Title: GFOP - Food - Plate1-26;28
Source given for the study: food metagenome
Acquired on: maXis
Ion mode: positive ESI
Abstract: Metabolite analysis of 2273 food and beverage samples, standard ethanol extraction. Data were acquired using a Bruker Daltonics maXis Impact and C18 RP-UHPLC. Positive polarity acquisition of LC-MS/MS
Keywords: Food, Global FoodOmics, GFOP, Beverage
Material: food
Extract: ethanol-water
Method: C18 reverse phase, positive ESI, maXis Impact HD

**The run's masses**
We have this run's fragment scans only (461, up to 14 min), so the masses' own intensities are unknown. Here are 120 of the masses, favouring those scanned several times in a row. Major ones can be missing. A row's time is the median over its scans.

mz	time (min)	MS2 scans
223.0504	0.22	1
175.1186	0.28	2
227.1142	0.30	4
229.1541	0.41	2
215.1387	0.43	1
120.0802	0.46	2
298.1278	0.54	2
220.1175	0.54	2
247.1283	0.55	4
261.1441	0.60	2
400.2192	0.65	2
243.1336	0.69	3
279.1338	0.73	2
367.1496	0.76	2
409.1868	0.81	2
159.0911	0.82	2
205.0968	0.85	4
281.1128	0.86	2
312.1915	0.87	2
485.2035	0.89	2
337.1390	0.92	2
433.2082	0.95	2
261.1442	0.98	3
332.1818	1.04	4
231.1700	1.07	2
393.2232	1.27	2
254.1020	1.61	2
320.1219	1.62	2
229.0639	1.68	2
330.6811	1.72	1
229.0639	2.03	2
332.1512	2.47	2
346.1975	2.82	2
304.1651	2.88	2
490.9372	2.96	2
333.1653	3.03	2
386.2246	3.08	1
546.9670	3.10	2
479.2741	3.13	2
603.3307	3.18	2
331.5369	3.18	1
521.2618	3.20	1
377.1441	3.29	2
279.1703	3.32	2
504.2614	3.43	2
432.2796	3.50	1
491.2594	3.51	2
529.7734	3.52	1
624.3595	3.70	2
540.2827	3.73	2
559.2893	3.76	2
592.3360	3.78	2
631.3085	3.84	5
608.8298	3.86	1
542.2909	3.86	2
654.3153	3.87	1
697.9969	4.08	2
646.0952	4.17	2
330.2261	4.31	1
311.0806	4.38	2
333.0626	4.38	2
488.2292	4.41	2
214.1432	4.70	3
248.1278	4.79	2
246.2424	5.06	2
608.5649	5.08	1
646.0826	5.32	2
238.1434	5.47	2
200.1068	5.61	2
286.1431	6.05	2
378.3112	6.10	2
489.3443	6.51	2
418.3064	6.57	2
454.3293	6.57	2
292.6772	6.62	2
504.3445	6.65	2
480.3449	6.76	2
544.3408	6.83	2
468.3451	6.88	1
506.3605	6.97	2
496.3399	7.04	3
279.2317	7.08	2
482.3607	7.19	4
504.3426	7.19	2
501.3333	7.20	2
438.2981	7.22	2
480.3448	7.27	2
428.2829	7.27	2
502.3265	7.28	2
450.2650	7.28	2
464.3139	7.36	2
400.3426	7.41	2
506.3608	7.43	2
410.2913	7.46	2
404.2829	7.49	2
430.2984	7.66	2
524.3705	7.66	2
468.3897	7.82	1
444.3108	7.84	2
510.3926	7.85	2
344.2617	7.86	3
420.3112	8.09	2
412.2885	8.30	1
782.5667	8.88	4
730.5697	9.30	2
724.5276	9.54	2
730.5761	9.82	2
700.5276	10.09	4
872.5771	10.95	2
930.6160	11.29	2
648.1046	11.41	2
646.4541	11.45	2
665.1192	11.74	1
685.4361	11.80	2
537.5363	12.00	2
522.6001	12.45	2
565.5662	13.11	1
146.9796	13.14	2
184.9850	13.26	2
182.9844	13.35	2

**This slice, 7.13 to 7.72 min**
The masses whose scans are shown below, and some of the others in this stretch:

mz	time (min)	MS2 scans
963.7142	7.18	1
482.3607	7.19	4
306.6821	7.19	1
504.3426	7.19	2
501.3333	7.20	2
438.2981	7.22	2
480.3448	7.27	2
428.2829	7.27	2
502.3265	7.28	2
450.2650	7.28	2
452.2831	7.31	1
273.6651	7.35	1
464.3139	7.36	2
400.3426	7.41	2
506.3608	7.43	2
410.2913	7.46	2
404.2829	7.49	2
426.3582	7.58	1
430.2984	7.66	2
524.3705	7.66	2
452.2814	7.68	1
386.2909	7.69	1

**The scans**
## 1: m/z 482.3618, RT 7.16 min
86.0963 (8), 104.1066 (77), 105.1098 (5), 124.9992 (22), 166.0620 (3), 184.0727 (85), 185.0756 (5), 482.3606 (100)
C24H52NO6P, seen as [M+H]+: LPC O-16:0. (ether lysophosphatidylcholine).
Peak assignments:
- 482.3606: precursor
- 184.0727: C5H15NO4P+
- 166.0620: C5H13NO3P+
- 124.9992: C2H6O4P+
- 104.1066: C5H14NO+
- 86.0963: C5H12N+

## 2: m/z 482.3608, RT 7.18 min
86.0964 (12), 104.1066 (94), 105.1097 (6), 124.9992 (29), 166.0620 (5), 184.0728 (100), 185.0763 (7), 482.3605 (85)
C24H52NO6P, seen as [M+H]+: LPC O-16:0.
Peak assignments:
- 482.3605: precursor
- 184.0728: C5H15NO4P+
- 166.0620: C5H13NO3P+
- 124.9992: C2H6O4P+
- 104.1066: C5H14NO+
- 86.0964: C5H12N+

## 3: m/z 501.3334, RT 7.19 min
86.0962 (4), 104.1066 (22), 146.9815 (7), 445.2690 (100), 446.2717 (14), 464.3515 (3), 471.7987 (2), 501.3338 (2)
Neutral losses: C4H8 to 445.2690. Small ions: 104.1066 C5H14NO+. Possible markers: 104.1066 (choline).

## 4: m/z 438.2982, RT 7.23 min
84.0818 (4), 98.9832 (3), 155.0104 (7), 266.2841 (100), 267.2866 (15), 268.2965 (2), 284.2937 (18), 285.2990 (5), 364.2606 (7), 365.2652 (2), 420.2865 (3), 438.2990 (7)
C21H44NO6P, seen as [M+H]+: LPE O-16:1.
Peak assignments:
- 438.2990: precursor
- 420.2865: C21H43NO5P+ loss of H2O
- 364.2606: C18H39NO4P+ loss of C3H6O2
- 284.2937: C18H38NO+ loss of C3H7O5P
- 266.2841: C18H36N+ loss of C3H9O6P
- 155.0104: C3H8O5P+
- 98.9832: H4O4P+

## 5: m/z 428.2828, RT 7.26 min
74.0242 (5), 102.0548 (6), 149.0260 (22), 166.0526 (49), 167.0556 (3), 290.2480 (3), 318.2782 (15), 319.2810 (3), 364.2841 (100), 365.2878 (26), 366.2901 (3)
Likely formula C23H41NO4S ([M+H]+, ion C23H42NO4S+). Estimated probability 0.99. Class: Carboxylic acids and derivatives.
Peak assignments:
- 364.2841: C22H38NO3+ loss of CH4OS
- 318.2782: C21H36NO+ loss of C2H6O3S
- 166.0526: C5H12NO3S+
- 149.0260: C5H9O3S+
- 102.0548: C4H8NO2+
- 74.0242: C2H4NO2+

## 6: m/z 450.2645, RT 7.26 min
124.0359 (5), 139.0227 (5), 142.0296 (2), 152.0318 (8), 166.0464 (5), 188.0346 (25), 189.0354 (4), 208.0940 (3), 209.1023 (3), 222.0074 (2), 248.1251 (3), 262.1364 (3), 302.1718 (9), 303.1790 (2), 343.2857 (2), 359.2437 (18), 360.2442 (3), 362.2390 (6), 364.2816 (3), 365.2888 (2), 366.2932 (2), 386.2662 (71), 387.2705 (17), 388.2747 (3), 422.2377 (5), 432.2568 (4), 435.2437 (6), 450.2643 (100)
Elutes with scan 5, and the two masses fit one molecule, C23H41NO4S, as [M+H]+ there and [M+Na]+ here. That would make the ion C23H41NNaO4S+.
Peak assignments:
- 450.2643: precursor
- 386.2662: C22H37NNaO3+ loss of CH4OS
- 359.2437: C20H34NNaO3+•
- 302.1718: C16H25NNaO3+ loss of C7H16OS
- 248.1251: C12H19NNaO3+
- 208.0940: C9H15NNaO3+
- 166.0464: C6H9NNaO3+
- 152.0318: C5H7NNaO3+
- 124.0359: C4H7NNaO2+

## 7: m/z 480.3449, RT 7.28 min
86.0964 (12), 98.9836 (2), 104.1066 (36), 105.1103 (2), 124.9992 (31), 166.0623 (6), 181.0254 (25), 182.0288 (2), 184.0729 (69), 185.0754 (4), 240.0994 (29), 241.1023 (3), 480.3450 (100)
Ion formula C24H51NO6P+; adduct and structure open. Estimated probability 1.00. Class: Glycerophospholipids.
Peak assignments:
- 480.3450: precursor
- 240.0994: C8H19NO5P+
- 184.0729: C5H15NO4P+
- 181.0254: C5H10O5P+
- 166.0623: C5H13NO3P+
- 124.9992: C2H6O4P+
- 104.1066: C5H14NO+
- 86.0964: C5H12N+

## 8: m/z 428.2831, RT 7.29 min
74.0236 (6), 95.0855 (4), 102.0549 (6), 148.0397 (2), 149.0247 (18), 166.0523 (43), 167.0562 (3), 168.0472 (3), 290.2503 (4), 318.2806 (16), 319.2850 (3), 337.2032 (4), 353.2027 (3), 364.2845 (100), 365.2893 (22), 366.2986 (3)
Likely formula C23H41NO4S ([M+H]+, ion C23H42NO4S+). Estimated probability 0.99.
Peak assignments:
- 166.0523: C5H12NO3S+
- 102.0549: C4H8NO2+
- 74.0236: C2H4NO2+

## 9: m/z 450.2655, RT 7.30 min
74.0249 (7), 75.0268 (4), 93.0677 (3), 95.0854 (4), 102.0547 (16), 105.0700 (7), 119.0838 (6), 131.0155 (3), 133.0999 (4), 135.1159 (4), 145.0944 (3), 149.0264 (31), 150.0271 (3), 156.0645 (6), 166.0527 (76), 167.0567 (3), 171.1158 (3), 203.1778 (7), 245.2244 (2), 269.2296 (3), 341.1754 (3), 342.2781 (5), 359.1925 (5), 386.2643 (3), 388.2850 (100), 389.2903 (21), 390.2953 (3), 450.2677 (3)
Comes out with scan 5, and the two masses fit one molecule, C23H41NO4S, as [M+H]+ there and [M+Na]+ here. So this ion is probably C23H41NNaO4S+.
Peak assignments:
- 450.2677: precursor
- 342.2781: C23H36NO+
- 203.1778: C15H23+
- 166.0527: C5H12NO3S+
- 156.0645: C7H10NO3+
- 149.0264: C5H9O3S+
- 133.0999: C10H13+
- 105.0700: C8H9+
- 102.0547: C4H8NO2+
- 75.0268: C3H7S+

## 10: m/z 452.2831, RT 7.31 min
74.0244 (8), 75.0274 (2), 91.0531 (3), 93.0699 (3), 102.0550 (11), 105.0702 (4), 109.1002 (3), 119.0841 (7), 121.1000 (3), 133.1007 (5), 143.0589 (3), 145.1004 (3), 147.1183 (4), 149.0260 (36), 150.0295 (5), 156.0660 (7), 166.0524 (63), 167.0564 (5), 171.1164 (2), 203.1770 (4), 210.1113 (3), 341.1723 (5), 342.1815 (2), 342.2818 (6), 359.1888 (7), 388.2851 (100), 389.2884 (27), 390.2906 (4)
Likely formula C25H41NO4S ([M+H]+, ion C25H42NO4S+).

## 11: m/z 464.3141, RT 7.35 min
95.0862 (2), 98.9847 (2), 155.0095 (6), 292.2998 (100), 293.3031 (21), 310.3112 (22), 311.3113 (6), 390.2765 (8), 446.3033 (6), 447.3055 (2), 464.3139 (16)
Likely formula C23H46NO6P ([M+H]+, ion C23H47NO6P+). Estimated probability 0.99. Class: Glycerophospholipids.
Peak assignments:
- 464.3139: precursor
- 446.3033: C23H45NO5P+ loss of H2O
- 390.2765: C20H41NO4P+ loss of C3H6O2
- 292.2998: C20H38N+ loss of C3H9O6P
- 155.0095: C3H8O5P+
Possible structures for C23H46NO6P [M+H]+ (probability):
- 14% CCCCCC=CCC=CCCCCCCCCNCCOP(=O)(O)OCC(O)CO (in silico)
- 86% not listed

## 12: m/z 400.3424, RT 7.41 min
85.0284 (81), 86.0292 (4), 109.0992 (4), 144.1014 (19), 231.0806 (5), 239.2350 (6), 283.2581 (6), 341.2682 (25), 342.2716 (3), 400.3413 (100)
Lipid: CAR 16:0 (C23H45NO4, [M+H]+).
Peak assignments:
- 400.3413: precursor
- 341.2682: C20H37O4+ loss of C3H9N
- 239.2350: C16H31O+ loss of C7H15NO3
- 144.1014: C7H14NO2+
- 85.0284: C4H5O2+

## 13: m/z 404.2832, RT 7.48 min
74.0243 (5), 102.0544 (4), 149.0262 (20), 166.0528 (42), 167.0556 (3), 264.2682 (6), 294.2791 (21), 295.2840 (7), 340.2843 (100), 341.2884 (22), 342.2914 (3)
Likely formula C21H41NO4S ([M+H]+, ion C21H42NO4S+). Estimated probability 0.98. Class: Carboxylic acids and derivatives.
Peak assignments:
- 340.2843: C20H38NO3+ loss of CH4OS
- 294.2791: C19H36NO+ loss of C2H6O3S
- 264.2682: C18H34N+ loss of C3H8O4S
- 166.0528: C5H12NO3S+
- 149.0262: C5H9O3S+
- 102.0544: C4H8NO2+
- 74.0243: C2H4NO2+
Possible structures for C21H41NO4S [M+H]+ (probability):
- 14% 2-(hexadecanoylamino)-4-methylsulfinylbutanoic acid, CCCCCCCCCCCCCCCC(=O)NC(CCS(C)=O)C(=O)O (in silico)
- 86% not listed

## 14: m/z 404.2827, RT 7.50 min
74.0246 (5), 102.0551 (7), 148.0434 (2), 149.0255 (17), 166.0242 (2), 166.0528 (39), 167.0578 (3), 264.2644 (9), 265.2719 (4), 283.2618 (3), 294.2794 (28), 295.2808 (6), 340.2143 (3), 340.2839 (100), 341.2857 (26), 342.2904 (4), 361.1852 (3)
Likely formula C21H41NO4S ([M+H]+, ion C21H42NO4S+). Estimated probability 0.97. Class: Carboxylic acids and derivatives.
Peak assignments:
- 340.2839: C20H38NO3+ loss of CH4OS
- 294.2794: C19H36NO+ loss of C2H6O3S
- 166.0528: C5H12NO3S+
- 102.0551: C4H8NO2+
Possible structures for C21H41NO4S [M+H]+ (probability):
- 14% 2-(hexadecanoylamino)-4-methylsulfinylbutanoic acid, CCCCCCCCCCCCCCCC(=O)NC(CCS(C)=O)C(=O)O (in silico)
- 86% not listed

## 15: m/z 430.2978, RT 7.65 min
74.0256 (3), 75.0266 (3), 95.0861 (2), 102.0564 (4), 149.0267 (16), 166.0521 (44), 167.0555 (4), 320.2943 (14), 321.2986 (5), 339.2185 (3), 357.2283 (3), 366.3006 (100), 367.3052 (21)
Likely formula C23H43NO4S ([M+H]+, ion C23H44NO4S+). Estimated probability 0.98. Class: Carboxylic acids and derivatives.
Peak assignments:
- 366.3006: C22H40NO3+ loss of CH4OS
- 320.2943: C21H38NO+ loss of C2H6O3S
- 166.0521: C5H12NO3S+
- 149.0267: C5H9O3S+

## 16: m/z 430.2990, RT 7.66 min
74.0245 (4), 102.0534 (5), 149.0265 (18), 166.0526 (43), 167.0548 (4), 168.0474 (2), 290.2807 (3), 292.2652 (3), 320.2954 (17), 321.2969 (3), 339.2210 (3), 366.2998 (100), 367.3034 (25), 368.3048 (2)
Likely formula C23H43NO4S ([M+H]+, ion C23H44NO4S+). Estimated probability 0.98. Class: Carboxylic acids and derivatives.
Peak assignments:
- 366.2998: C22H40NO3+ loss of CH4OS
- 320.2954: C21H38NO+ loss of C2H6O3S
- 166.0526: C5H12NO3S+
- 149.0265: C5H9O3S+

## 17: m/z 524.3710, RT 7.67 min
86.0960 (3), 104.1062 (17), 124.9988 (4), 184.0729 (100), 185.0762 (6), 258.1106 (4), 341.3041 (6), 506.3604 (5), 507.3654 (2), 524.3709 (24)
lysophosphatidylcholine; LPC 18:0; C26H54NO7P; [M+H]+.
Peak assignments:
- 524.3709: precursor
- 506.3604: C26H53NO6P+ loss of H2O
- 341.3041: C21H41O3+ loss of C5H14NO4P
- 184.0729: C5H15NO4P+
- 104.1062: C5H14NO+

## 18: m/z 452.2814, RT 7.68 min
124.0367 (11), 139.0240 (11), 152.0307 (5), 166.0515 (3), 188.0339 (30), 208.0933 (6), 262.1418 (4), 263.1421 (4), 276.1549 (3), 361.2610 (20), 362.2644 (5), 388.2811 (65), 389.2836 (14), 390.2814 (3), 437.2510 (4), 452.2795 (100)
Appears at about the same time as scan 15, and together they fit one molecule, C23H43NO4S, as [M+H]+ there and [M+Na]+ here. That would make the ion C23H43NNaO4S+.
Peak assignments:
- 452.2795: precursor
- 388.2811: C22H39NNaO3+ loss of CH4OS
- 276.1549: C14H23NNaO3+ loss of C9H20OS
- 263.1421: C14H24NaOS+ loss of C9H19NO3
- 262.1418: C13H21NNaO3+ loss of C10H22OS
- 208.0933: C9H15NNaO3+
- 152.0307: C5H7NNaO3+
- 124.0367: C4H7NNaO2+

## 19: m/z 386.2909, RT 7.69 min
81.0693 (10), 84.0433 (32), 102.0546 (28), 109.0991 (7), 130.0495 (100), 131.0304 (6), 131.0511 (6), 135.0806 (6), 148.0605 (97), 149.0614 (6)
C21H39NO5, [M+H]+, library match (level 2). SMILES CCCCCCCCCCCCCCCC(=O)NC(CCC(=O)O)C(=O)O Branching and double-bond position are not determined by this spectrum.
Peak assignments:
- 148.0605: C5H10NO4+
- 130.0495: C5H8NO3+
- 102.0546: C4H8NO2+
- 84.0433: C4H6NO+
- 81.0693: C6H9+

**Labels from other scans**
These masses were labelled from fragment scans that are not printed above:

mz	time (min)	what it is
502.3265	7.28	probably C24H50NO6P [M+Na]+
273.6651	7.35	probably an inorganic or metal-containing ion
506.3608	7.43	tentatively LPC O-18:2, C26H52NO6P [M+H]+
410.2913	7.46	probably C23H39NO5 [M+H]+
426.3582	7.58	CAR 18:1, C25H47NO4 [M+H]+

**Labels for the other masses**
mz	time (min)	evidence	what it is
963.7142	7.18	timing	probably [2M+H]+ of the molecule that gives 482.3607 (putatively LPC O-16:0)
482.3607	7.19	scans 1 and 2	putatively LPC O-16:0, C24H52NO6P [M+H]+
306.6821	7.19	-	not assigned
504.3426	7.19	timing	probably [M+Na]+ of the molecule that gives 482.3607 (putatively LPC O-16:0)
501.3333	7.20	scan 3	not assigned
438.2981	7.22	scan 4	putatively LPE O-16:1, C21H44NO6P [M+H]+
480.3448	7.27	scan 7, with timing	probably [M+H]+ of the molecule that gives 502.3265 (C24H50NO6P)
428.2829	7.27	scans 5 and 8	probably C23H41NO4S [M+H]+
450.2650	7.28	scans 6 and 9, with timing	probably [M+Na]+ of the molecule that gives 428.2829 (C23H41NO4S)
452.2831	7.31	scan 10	probably C25H41NO4S [M+H]+
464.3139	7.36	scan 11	probably C23H46NO6P [M+H]+
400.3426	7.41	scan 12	CAR 16:0, C23H45NO4 [M+H]+
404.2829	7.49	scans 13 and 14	probably C21H41NO4S [M+H]+
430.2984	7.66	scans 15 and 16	probably C23H43NO4S [M+H]+
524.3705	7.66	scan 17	LPC 18:0, C26H54NO7P [M+H]+
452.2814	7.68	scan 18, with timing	probably [M+Na]+ of the molecule that gives 430.2984 (C23H43NO4S)
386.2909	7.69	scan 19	putatively CCCCCCCCCCCCCCCC(=O)NC(CCC(=O)O)C(=O)O or an isomer, C21H39NO5 [M+H]+

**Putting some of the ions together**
- At 7.19 min, 3 masses probably come from one molecule, putatively LPC O-16:0 (C24H52NO6P): 482.3607 [M+H]+, 504.3426 [M+Na]+ and 963.7142 [2M+H]+.
- At 7.27 min, 2 masses probably come from one molecule, C23H41NO4S: 428.2829 [M+H]+ and 450.2650 [M+Na]+.
- At 7.28 min, 2 masses probably come from one molecule, C24H50NO6P: 502.3265 [M+Na]+ and 480.3448 [M+H]+.
- At 7.66 min, 2 masses probably come from one molecule, C23H43NO4S: 430.2984 [M+H]+ and 452.2814 [M+Na]+.